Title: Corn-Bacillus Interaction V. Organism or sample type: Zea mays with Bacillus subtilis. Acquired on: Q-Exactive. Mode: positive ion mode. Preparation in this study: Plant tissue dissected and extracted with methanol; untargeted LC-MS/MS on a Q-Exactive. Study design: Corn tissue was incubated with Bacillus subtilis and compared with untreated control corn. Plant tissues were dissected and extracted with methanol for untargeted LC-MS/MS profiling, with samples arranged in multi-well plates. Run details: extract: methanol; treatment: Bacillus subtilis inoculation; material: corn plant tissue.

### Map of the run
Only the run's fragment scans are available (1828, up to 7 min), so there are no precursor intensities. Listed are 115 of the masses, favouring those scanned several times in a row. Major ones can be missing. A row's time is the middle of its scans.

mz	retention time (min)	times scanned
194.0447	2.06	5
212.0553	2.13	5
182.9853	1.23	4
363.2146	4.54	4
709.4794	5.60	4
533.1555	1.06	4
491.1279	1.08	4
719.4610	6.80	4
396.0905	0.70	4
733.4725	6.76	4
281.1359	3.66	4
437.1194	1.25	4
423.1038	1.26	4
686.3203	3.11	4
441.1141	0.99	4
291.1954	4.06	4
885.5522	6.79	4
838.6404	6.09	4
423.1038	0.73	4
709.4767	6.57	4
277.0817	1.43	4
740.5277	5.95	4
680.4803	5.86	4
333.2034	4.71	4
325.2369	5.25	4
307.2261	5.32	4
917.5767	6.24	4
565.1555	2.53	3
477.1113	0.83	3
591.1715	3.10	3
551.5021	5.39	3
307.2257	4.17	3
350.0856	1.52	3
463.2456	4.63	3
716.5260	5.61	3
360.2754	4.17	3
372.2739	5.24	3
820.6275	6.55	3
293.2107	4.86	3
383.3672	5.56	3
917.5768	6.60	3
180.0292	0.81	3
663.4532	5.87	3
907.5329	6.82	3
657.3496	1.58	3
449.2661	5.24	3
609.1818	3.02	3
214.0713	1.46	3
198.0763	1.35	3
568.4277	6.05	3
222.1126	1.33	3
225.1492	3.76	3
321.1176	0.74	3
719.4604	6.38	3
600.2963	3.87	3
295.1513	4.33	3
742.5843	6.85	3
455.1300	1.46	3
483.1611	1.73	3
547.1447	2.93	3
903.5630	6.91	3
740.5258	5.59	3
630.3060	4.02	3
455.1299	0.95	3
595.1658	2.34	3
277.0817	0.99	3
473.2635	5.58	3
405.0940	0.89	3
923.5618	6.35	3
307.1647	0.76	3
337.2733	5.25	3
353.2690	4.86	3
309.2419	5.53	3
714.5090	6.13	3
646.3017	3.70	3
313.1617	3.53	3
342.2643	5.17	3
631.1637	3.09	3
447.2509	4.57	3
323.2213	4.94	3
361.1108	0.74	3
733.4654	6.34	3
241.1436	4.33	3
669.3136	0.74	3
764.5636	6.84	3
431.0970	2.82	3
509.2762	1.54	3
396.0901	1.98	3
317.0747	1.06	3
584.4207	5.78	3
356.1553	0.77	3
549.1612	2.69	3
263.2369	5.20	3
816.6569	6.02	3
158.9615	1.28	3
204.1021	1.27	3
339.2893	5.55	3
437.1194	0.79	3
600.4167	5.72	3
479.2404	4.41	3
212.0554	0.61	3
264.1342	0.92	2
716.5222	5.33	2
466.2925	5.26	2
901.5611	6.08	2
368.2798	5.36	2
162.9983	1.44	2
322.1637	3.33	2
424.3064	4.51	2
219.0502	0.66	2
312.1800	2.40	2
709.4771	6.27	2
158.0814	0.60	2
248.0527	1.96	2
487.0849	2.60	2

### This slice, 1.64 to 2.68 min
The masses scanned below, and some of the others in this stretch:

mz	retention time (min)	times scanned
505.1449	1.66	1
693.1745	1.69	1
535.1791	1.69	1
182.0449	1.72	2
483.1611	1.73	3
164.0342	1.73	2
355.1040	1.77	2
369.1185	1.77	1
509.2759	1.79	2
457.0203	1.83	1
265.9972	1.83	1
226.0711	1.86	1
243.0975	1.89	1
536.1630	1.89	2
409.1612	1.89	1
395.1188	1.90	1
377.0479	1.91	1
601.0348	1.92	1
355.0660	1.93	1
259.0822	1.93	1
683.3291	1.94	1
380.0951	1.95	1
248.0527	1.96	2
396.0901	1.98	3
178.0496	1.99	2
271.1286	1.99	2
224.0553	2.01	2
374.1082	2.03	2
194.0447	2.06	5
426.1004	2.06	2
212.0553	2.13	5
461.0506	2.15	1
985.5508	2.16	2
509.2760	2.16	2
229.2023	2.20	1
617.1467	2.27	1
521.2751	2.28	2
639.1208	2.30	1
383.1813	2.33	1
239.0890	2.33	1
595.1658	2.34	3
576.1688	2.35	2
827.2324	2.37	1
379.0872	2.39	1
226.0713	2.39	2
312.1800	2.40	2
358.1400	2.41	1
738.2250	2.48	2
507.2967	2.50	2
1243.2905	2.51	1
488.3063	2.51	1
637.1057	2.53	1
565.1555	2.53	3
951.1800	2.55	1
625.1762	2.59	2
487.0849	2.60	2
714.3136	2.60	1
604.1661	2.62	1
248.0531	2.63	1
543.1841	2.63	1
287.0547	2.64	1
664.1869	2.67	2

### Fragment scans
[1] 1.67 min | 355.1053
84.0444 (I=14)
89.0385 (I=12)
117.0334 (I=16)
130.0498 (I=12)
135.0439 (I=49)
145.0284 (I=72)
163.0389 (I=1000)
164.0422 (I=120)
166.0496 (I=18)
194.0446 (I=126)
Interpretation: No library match. Tentative formulas, best first: C16H20ClN2O5+, score 0.24.

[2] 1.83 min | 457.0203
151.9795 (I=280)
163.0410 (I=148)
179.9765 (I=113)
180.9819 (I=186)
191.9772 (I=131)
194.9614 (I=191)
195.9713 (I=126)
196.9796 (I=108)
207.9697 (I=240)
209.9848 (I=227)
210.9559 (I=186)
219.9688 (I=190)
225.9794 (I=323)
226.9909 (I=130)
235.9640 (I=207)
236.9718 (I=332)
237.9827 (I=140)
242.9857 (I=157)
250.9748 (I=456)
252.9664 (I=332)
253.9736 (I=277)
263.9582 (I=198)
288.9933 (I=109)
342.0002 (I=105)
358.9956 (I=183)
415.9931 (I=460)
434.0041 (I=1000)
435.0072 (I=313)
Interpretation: Likely inorganic or metal-containing ion. Confidence 0.65.

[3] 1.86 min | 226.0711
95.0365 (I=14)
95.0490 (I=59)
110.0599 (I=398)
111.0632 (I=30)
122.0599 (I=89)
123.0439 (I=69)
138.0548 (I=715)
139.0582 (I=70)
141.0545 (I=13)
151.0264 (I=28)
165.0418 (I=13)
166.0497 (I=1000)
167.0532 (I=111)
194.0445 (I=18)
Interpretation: Level 3: C10H11NO5 | [M+H]+ | HDMBOA or isomer | COc1ccc2c(c1)OC(O)C(=O)N2OC. Belongs to Organoheterocyclic compounds / Benzoxazines.
Peak assignments:
- m/z 110.0599 C6H8NO+
- m/z 122.0599 C7H8NO+
- m/z 138.0548 C7H8NO2+ (C3H4O3 lost)
- m/z 166.0497 C8H8NO3+ (C2H4O2 lost)

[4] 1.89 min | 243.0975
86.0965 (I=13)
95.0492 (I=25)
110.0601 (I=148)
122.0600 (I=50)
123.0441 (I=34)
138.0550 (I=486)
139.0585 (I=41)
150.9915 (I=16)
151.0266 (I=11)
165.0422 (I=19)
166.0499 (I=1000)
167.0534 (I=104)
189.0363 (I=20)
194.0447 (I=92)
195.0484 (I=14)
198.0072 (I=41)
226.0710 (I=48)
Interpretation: Comes out with scan 3, and together they fit one molecule, C10H11NO5, as [M+H]+ there and [M+NH4]+ here. So this ion is probably C10H15N2O5+.
Peak assignments:
- m/z 110.0601 C6H8NO+
- m/z 122.0600 C7H8NO+
- m/z 138.0550 C7H8NO2+
- m/z 166.0499 C8H8NO3+ (C2H7NO2 lost)
- m/z 194.0447 C9H8NO4+
- m/z 226.0710 C10H12NO5+ (NH3 lost)
Chance of each structure for C10H11NO5 [M+NH4]+:
- HDMBOA, COc1ccc2c(c1)OC(O)C(=O)N2OC (0.19)
- COC(=O)C(=O)Nc1cc(OC)ccc1O (in silico) (0.03)
- something else (0.78)

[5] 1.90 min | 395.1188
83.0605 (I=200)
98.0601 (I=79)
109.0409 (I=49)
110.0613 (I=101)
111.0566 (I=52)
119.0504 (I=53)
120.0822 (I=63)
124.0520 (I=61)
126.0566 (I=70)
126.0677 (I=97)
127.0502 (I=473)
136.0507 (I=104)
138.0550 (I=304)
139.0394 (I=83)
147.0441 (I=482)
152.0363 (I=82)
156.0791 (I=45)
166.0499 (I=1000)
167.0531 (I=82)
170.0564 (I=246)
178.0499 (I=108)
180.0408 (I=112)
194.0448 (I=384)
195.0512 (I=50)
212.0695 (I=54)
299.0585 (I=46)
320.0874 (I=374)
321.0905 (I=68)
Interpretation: Likely metal adduct ion. Confidence 0.51.

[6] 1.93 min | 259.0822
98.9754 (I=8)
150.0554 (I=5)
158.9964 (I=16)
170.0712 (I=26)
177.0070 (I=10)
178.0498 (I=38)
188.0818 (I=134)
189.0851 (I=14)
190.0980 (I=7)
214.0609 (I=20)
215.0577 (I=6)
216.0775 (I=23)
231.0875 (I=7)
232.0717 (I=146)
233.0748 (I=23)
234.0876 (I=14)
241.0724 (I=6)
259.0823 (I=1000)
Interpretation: C12H11N4O3+; most likely C12H10N4O3 as [M+H]+. No structure assigned. Confidence 0.95. Likely class: Pteridines and derivatives.
Peak assignments:
- m/z 170.0712 C10H8N3+ (C2H3NO3 lost)
- m/z 178.0498 C9H8NO3+ (C3H3N3 lost)
- m/z 188.0818 C10H10N3O+ (C2HNO2 lost)
- m/z 214.0609 C11H8N3O2+ (CH3NO lost)
- m/z 216.0775 C11H10N3O2+ (HNCO lost)
- m/z 231.0875 C11H11N4O2+ (CO lost)
- m/z 232.0717 C11H10N3O3+ (HCN lost)
- m/z 241.0724 C12H9N4O2+ (H2O lost)
- m/z 259.0823 C12H11N4O3+ (precursor)
Chance of each structure for C12H10N4O3 [M+H]+:
- 8-methoxy-7-methyl-1H-benzo[g]pteridine-2,4-dione, COc1cc2nc3[nH]c(=O)[nH]c(=O)c3nc2cc1C (0.09)
- 11-hydroxylumichrome, Cc1cc2nc3[nH]c(=O)[nH]c(=O)c3nc2cc1CO (0.07)
- something else (0.84)

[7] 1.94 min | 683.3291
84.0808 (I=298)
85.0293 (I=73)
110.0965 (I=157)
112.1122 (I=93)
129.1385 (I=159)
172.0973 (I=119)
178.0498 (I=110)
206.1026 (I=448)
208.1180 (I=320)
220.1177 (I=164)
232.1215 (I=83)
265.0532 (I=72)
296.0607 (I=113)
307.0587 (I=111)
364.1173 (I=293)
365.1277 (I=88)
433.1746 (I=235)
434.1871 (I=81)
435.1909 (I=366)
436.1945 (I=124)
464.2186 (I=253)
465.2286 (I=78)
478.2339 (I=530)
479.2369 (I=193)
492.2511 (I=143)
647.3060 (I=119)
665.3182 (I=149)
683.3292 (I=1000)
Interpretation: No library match. Tentative formulas, best first: C35H47N4O10+, score 0.16. Mass differences fit H2O to 665.3182, 2 H2O to 647.3060. Fragments with one fitting formula: 172.0973 C8H14NO3+, 129.1385 C7H17N2+, 112.1122 C7H14N+, 110.0965 C7H12N+, 85.0293 C4H5O2+, 84.0808 C5H10N+.

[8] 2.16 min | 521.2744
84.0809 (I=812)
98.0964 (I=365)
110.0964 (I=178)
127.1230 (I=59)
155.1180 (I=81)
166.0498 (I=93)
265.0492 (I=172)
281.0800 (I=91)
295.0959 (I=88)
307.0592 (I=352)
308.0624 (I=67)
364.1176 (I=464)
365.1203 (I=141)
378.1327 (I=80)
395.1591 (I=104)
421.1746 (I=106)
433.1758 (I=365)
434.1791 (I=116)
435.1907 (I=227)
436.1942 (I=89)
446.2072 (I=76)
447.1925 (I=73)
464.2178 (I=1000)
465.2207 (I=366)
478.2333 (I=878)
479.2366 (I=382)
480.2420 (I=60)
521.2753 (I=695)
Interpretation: C29H37N4O5+; most likely C29H36N4O5 as [M+H]+. No structure assigned. Confidence 0.93.
Peak assignments:
- m/z 84.0809 C5H10N+
- m/z 98.0964 C6H12N+
- m/z 110.0964 C7H12N+
- m/z 127.1230 C7H15N2+
- m/z 155.1180 C8H15N2O+
- m/z 166.0498 C8H8NO3+
- m/z 265.0492 C16H9O4+
- m/z 281.0800 C17H13O4+
- m/z 295.0959 C18H15O4+
- m/z 307.0592 C18H11O5+
- m/z 364.1176 C21H18NO5+
- m/z 378.1327 C22H20NO5+
- m/z 395.1591 C22H23N2O5+
- m/z 421.1746 C24H25N2O5+
- m/z 433.1758 C25H25N2O5+ (C4H12N2 lost)
- m/z 435.1907 C25H27N2O5+ (C4H10N2 lost)
- m/z 446.2072 C26H28N3O4+ (C3H9NO lost)
- m/z 447.1925 C26H27N2O5+ (C3H10N2 lost)
- m/z 464.2178 C26H30N3O5+ (C3H7N lost)
- m/z 478.2333 C27H32N3O5+ (C2H5N lost)
- m/z 521.2753 C29H37N4O5+ (precursor)

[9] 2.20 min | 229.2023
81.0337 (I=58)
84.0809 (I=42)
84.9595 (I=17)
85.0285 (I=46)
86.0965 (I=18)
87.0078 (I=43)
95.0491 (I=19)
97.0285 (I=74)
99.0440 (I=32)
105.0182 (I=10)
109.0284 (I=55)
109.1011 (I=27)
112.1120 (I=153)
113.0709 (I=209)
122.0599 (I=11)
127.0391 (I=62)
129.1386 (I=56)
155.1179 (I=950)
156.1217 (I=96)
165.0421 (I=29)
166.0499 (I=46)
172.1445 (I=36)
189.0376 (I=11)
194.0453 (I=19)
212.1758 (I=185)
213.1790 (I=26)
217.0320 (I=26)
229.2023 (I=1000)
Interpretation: C11H25N4O+; most likely C11H24N4O as [M+H]+. No structure assigned. Confidence 0.92.
Peak assignments:
- m/z 81.0337 C5H5O+
- m/z 84.0809 C5H10N+
- m/z 112.1120 C7H14N+
- m/z 113.0709 C5H9N2O+
- m/z 129.1386 C7H17N2+
- m/z 155.1179 C8H15N2O+ (C3H10N2 lost)
- m/z 212.1758 C11H22N3O+ (NH3 lost)
- m/z 229.2023 C11H25N4O+ (precursor)
Chance of each structure for C11H24N4O [M+H]+:
- N-(3-aminopropyl)-N'-(3-isocyanatopropyl)butane-1,4-diamine, NCCCNCCCCNCCCN=C=O (0.15)
- NCCCNCCCCN1CCCNC1=O (in silico) (0.12)
- O=C1NCCCNCCCCNCCCN1 (in silico) (0.03)
- something else (0.70)

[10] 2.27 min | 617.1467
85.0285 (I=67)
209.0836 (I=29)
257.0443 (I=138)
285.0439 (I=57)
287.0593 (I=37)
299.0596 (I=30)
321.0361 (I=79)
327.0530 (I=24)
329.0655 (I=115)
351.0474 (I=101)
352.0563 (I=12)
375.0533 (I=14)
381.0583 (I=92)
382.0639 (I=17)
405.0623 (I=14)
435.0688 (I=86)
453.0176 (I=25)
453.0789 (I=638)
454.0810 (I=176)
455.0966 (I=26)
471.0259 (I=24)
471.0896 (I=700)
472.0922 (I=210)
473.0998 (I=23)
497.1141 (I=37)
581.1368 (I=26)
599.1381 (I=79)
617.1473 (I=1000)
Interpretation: [M+Na]+ of C27H30O15; probably 2''-O-rhamnosylisoorietin, CC1OC(OC2C(c3c(O)cc4oc(-c5ccc(O)c(O)c5)cc(=O)c4c3O)OC(CO)C(O)C2O)C(O)C(O)C1O or a near isomer. Confidence 0.89.
Peak assignments:
- m/z 85.0285 C4H5O2+
- m/z 257.0443 C14H9O5+
- m/z 287.0593 C8H15O11+
- m/z 321.0361 C16H10NaO6+
- m/z 329.0655 C17H13O7+
- m/z 351.0474 C17H12NaO7+
- m/z 381.0583 C18H14NaO8+
- m/z 435.0688 C21H16NaO9+
- m/z 453.0789 C21H18NaO10+
- m/z 471.0896 C21H20NaO11+
- m/z 599.1381 C27H28NaO14+ (H2O lost)
- m/z 617.1473 C27H30NaO15+ (precursor)

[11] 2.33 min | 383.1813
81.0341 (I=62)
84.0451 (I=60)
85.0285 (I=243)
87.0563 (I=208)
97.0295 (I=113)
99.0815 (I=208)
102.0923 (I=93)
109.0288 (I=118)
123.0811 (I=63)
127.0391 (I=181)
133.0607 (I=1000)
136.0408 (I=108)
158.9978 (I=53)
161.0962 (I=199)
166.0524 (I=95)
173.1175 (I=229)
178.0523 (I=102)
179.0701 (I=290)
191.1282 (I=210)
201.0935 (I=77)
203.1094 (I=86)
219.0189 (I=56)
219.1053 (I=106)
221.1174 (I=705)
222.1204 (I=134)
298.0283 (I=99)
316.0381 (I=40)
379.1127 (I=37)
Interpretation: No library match. Tentative formulas, best first: C18H27N2O7+, score 0.25. Fragments with one fitting formula: 173.1175 C9H17O3+, 127.0391 C6H7O3+, 123.0811 C8H11O+, 109.0288 C6H5O2+, 85.0285 C4H5O2+, 84.0451 C4H6NO+, 81.0341 C5H5O+.

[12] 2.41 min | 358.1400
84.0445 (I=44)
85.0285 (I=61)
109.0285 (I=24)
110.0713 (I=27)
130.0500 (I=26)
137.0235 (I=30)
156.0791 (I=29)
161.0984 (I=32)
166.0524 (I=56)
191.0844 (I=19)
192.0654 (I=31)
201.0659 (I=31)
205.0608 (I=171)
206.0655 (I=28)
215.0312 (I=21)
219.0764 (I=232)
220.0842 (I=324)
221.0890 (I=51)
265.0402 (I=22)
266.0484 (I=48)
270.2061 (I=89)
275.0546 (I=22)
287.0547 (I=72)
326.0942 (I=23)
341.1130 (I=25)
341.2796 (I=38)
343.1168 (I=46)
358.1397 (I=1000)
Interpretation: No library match. Formula: undetermined. Fragments with one fitting formula: 130.0500 C5H8NO3+, 109.0285 C6H5O2+, 85.0285 C4H5O2+, 84.0445 C4H6NO+.

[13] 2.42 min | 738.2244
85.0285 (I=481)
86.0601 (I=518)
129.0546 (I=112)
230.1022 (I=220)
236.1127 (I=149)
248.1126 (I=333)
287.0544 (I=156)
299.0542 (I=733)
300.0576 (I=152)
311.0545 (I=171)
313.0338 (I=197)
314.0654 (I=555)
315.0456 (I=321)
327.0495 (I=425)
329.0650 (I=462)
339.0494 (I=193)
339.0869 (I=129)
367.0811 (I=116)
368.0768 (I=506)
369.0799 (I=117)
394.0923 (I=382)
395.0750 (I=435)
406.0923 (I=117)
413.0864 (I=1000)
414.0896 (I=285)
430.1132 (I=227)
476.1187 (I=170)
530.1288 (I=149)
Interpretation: C33H40NO18+; most likely C33H39NO18 as [M+H]+. No structure assigned. Confidence 0.90. Likely class: Flavonoids.
Peak assignments:
- m/z 85.0285 C4H5O2+
- m/z 86.0601 C4H8NO+
- m/z 129.0546 C6H9O3+
- m/z 230.1022 C10H16NO5+
- m/z 236.1127 C9H18NO6+
- m/z 248.1126 C10H18NO6+
- m/z 287.0544 C15H11O6+
- m/z 299.0542 C16H11O6+
- m/z 311.0545 C17H11O6+
- m/z 313.0338 C16H9O7+
- m/z 314.0654 C16H12NO6+
- m/z 327.0495 C17H11O7+
- m/z 329.0650 C17H13O7+
- m/z 339.0494 C18H11O7+
- m/z 339.0869 C19H15O6+
- m/z 367.0811 C20H15O7+
- m/z 368.0768 C19H14NO7+
- m/z 394.0923 C21H16NO7+
- m/z 395.0750 C21H15O8+
- m/z 406.0923 C22H16NO7+
- m/z 413.0864 C21H17O9+
- m/z 430.1132 C21H20NO9+
- m/z 476.1187 C22H22NO11+
- m/z 530.1288 C25H24NO12+

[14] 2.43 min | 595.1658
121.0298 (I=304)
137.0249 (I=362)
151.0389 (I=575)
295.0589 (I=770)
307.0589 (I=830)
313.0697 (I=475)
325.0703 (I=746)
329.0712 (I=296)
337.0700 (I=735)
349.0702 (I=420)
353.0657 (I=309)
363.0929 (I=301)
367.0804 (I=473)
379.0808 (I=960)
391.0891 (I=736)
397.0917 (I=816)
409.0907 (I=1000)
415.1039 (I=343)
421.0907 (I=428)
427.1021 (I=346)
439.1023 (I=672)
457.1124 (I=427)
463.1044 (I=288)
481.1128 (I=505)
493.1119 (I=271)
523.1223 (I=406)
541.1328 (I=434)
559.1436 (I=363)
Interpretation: Comes out with scan 10, and the two masses fit one molecule, C27H30O15, as [M+Na]+ there and [M+H]+ here. That would make the ion C27H31O15+.
Peak assignments:
- m/z 295.0589 C17H11O5+
- m/z 307.0589 C18H11O5+
- m/z 313.0697 C17H13O6+
- m/z 325.0703 C18H13O6+
- m/z 337.0700 C19H13O6+
- m/z 367.0804 C20H15O7+
- m/z 397.0917 C21H17O8+
- m/z 427.1021 C22H19O9+
- m/z 457.1124 C23H21O10+
- m/z 463.1044 C25H19O9+
- m/z 481.1128 C25H21O10+
- m/z 493.1119 C26H21O10+
- m/z 523.1223 C27H23O11+
- m/z 541.1328 C27H25O12+ (3 H2O lost)
- m/z 559.1436 C27H27O13+ (2 H2O lost)

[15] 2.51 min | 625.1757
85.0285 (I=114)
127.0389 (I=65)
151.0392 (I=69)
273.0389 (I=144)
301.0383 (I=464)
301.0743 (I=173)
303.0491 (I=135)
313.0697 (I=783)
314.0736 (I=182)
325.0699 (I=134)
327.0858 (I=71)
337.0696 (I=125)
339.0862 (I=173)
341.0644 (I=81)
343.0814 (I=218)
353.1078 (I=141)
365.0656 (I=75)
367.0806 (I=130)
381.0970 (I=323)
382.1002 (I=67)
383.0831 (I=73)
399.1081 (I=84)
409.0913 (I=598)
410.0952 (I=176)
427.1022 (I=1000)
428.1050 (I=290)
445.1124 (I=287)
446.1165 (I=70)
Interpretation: The ion is C28H33O16+. Confidence 1.00. Likely class: Flavonoids.
Peak assignments:
- m/z 85.0285 C4H5O2+
- m/z 127.0389 C6H7O3+
- m/z 151.0392 C8H7O3+
- m/z 273.0389 C14H9O6+
- m/z 303.0491 C15H11O7+
- m/z 313.0697 C17H13O6+
- m/z 325.0699 C18H13O6+
- m/z 327.0858 C18H15O6+
- m/z 337.0696 C19H13O6+
- m/z 339.0862 C19H15O6+
- m/z 341.0644 C18H13O7+
- m/z 343.0814 C18H15O7+
- m/z 353.1078 C13H21O11+
- m/z 367.0806 C20H15O7+
- m/z 381.0970 C21H17O7+
- m/z 383.0831 C13H19O13+
- m/z 399.1081 C21H19O8+
- m/z 427.1022 C22H19O9+
- m/z 445.1124 C22H21O10+

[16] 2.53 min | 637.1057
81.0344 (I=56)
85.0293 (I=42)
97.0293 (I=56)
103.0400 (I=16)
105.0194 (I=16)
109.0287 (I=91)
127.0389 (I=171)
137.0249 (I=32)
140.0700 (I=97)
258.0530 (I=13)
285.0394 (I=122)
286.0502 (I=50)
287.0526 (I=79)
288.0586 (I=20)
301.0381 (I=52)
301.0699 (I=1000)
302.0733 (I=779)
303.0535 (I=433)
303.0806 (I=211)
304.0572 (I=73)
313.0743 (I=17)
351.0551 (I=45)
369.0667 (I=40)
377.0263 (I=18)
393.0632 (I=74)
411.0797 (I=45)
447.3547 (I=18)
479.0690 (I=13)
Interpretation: C27H25O18+; most likely C27H24O18 as [M+H]+. No structure assigned. Confidence 0.92. Likely class: Flavonoids.
Peak assignments:
- m/z 81.0344 C5H5O+
- m/z 85.0293 C4H5O2+
- m/z 97.0293 C5H5O2+
- m/z 109.0287 C6H5O2+
- m/z 127.0389 C6H7O3+
- m/z 285.0394 C15H9O6+
- m/z 301.0699 C16H13O6+
- m/z 351.0551 C12H15O12+

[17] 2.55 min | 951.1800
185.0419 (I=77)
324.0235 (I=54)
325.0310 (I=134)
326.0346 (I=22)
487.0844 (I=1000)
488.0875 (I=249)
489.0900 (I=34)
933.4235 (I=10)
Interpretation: The ion is C42H40NaO24+. Confidence 0.98. Likely class: Flavonoids.
Peak assignments:
- m/z 185.0419 C6H10NaO5+
- m/z 325.0310 C15H10NaO7+
- m/z 487.0844 C21H20NaO12+

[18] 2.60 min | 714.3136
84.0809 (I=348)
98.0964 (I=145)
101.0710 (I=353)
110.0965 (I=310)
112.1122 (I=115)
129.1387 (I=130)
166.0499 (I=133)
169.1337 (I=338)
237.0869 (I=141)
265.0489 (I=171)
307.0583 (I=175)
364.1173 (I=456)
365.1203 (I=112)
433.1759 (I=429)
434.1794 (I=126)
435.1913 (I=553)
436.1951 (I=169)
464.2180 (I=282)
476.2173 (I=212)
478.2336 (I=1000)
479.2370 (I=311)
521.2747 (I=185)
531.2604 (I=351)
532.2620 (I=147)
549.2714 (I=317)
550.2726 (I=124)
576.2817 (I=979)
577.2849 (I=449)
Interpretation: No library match. Formula: undetermined. Fragments with one fitting formula: 169.1337 C9H17N2O+, 129.1387 C7H17N2+, 112.1122 C7H14N+, 110.0965 C7H12N+, 101.0710 C4H9N2O+, 98.0964 C6H12N+, 84.0809 C5H10N+.

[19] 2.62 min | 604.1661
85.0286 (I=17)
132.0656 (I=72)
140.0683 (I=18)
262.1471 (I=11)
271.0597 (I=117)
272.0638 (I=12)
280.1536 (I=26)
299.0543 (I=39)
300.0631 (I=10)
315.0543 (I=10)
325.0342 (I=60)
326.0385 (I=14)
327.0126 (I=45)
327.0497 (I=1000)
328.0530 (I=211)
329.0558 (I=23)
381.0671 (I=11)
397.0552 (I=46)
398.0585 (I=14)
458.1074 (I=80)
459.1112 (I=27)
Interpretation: Ion formula probably C28H30NO14+. Confidence 0.66.
Peak assignments:
- m/z 132.0656 C5H10NO3+
- m/z 271.0597 C15H11O5+
- m/z 325.0342 C17H9O7+
- m/z 327.0497 C17H11O7+
- m/z 397.0552 C20H13O9+
- m/z 458.1074 C22H20NO10+

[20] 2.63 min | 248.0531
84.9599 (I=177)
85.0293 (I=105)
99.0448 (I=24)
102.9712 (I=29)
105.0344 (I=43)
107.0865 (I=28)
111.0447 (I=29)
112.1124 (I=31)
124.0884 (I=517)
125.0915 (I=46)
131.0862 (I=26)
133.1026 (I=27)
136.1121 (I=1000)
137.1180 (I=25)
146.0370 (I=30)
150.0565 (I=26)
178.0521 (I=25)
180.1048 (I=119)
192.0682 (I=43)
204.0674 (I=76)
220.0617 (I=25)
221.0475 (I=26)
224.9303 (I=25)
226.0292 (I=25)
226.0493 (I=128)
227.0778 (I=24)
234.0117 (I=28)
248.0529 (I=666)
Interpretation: The ion is C10H11NNaO5+. This ion alone may not settle the call. Some main peaks are unassigned, so the spectrum may be mixed.

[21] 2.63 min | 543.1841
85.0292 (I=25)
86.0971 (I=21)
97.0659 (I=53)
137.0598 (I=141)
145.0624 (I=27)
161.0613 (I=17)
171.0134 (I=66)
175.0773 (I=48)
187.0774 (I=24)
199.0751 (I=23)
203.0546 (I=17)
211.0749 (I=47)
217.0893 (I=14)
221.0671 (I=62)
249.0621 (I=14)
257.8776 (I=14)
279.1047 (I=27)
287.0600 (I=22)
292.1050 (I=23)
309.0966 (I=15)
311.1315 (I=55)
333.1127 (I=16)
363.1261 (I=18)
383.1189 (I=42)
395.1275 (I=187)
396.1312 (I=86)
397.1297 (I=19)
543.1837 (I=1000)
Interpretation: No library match. Formula: undetermined. Fragments with one fitting formula: 86.0971 C5H12N+, 85.0292 C4H5O2+.

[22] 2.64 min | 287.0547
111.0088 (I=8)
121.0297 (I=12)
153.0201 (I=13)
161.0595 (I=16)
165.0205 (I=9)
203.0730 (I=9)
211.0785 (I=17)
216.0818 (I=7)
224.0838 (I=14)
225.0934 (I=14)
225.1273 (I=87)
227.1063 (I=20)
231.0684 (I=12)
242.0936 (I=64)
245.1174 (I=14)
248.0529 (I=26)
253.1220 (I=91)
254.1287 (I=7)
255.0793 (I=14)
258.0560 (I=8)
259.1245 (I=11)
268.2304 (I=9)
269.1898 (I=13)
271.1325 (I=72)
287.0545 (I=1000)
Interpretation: The ion is C15H11O6+. This scan alone may not settle the call.

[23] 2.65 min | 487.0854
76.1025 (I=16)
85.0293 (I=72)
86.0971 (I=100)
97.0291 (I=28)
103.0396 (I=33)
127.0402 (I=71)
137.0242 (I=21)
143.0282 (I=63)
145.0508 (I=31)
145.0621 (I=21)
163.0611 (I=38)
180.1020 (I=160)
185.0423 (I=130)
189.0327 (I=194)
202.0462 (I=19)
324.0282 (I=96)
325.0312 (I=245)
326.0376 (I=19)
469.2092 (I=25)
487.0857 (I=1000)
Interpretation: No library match. Formula: undetermined. Mass differences fit C6H10O5 to 325.0312. Fragments with one fitting formula: 103.0396 C4H7O3+, 97.0291 C5H5O2+, 86.0971 C5H12N+.

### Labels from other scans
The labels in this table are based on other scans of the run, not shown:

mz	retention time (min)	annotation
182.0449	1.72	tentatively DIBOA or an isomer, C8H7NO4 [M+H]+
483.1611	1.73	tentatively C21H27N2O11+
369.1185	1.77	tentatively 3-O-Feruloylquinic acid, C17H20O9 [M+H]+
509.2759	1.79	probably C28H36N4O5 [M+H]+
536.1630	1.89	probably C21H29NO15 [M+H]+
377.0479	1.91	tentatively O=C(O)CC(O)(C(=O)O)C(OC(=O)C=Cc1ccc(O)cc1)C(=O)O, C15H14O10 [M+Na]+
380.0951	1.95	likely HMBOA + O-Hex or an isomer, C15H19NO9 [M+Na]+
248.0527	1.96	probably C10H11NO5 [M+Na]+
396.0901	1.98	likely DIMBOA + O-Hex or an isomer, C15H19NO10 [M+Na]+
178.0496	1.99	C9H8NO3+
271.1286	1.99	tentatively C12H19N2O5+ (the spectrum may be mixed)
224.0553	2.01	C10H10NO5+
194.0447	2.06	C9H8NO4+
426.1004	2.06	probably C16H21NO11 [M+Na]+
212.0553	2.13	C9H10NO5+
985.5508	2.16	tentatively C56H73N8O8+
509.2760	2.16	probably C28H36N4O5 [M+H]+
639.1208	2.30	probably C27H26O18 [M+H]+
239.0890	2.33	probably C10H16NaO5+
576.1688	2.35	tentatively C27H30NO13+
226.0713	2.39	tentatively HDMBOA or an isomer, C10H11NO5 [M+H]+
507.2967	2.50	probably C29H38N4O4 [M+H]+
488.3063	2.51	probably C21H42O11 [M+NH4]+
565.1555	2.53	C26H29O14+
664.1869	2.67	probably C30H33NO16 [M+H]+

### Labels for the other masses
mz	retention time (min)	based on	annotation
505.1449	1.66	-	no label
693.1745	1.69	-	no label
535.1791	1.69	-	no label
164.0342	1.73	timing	probably [M+H-H2O]+ of the molecule that gives 182.0449 (tentatively DIBOA or an isomer)
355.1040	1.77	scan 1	no label
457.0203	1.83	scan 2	probably an inorganic or metal-containing ion
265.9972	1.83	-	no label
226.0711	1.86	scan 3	tentatively HDMBOA or an isomer, C10H11NO5 [M+H]+
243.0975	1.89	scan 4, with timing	probably [M+NH4]+ of the molecule that gives 226.0711 (tentatively HDMBOA or an isomer)
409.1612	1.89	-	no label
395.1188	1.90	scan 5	probably a metal adduct ion
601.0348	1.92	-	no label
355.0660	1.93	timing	probably [M+H]+ of the molecule that gives 377.0479 (C15H14O10)
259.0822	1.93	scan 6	probably C12H10N4O3 [M+H]+
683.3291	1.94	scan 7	no label
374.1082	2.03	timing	probably [M+H]+ of the molecule that gives 396.0901 (likely DIMBOA + O-Hex or an isomer)
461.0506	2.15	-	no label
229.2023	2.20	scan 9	probably C11H24N4O [M+H]+
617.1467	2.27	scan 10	likely 2''-O-rhamnosylisoorietin or an isomer, C27H30O15 [M+Na]+
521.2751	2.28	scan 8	probably C29H36N4O5 [M+H]+
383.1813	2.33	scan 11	no label
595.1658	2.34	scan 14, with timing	probably [M+H]+ of the molecule that gives 617.1467 (likely 2''-O-rhamnosylisoorietin or an isomer)
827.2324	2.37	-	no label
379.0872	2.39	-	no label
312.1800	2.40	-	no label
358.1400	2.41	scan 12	no label
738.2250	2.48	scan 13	probably C33H39NO18 [M+H]+
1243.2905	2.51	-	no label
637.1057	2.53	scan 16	probably C27H24O18 [M+H]+
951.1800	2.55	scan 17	C42H40NaO24+
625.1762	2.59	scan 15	C28H33O16+
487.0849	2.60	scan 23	no label
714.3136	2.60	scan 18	no label
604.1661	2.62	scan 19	tentatively C28H30NO14+
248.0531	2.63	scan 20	probably C10H11NNaO5+ (the spectrum may be mixed)
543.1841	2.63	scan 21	no label
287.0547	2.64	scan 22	probably C15H11O6+

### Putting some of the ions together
- At 1.72 min, 2 masses probably come from one molecule, tentatively DIBOA or an isomer (C8H7NO4): 182.0449 [M+H]+ and 164.0342 [M+H-H2O]+.
- At 1.86 min, 2 masses probably come from one molecule, tentatively HDMBOA or an isomer (C10H11NO5): 226.0711 [M+H]+ and 243.0975 [M+NH4]+.
- At 1.91 min, 2 masses probably come from one molecule, tentatively O=C(O)CC(O)(C(=O)O)C(OC(=O)C=Cc1ccc(O)cc1)C(=O)O (C15H14O10): 377.0479 [M+Na]+ and 355.0660 [M+H]+.
- At 1.98 min, 2 masses probably come from one molecule, likely DIMBOA + O-Hex or an isomer (C15H19NO10): 396.0901 [M+Na]+ and 374.1082 [M+H]+.
- At 2.27 min, 2 masses probably come from one molecule, likely 2''-O-rhamnosylisoorietin or an isomer (C27H30O15): 617.1467 [M+Na]+ and 595.1658 [M+H]+.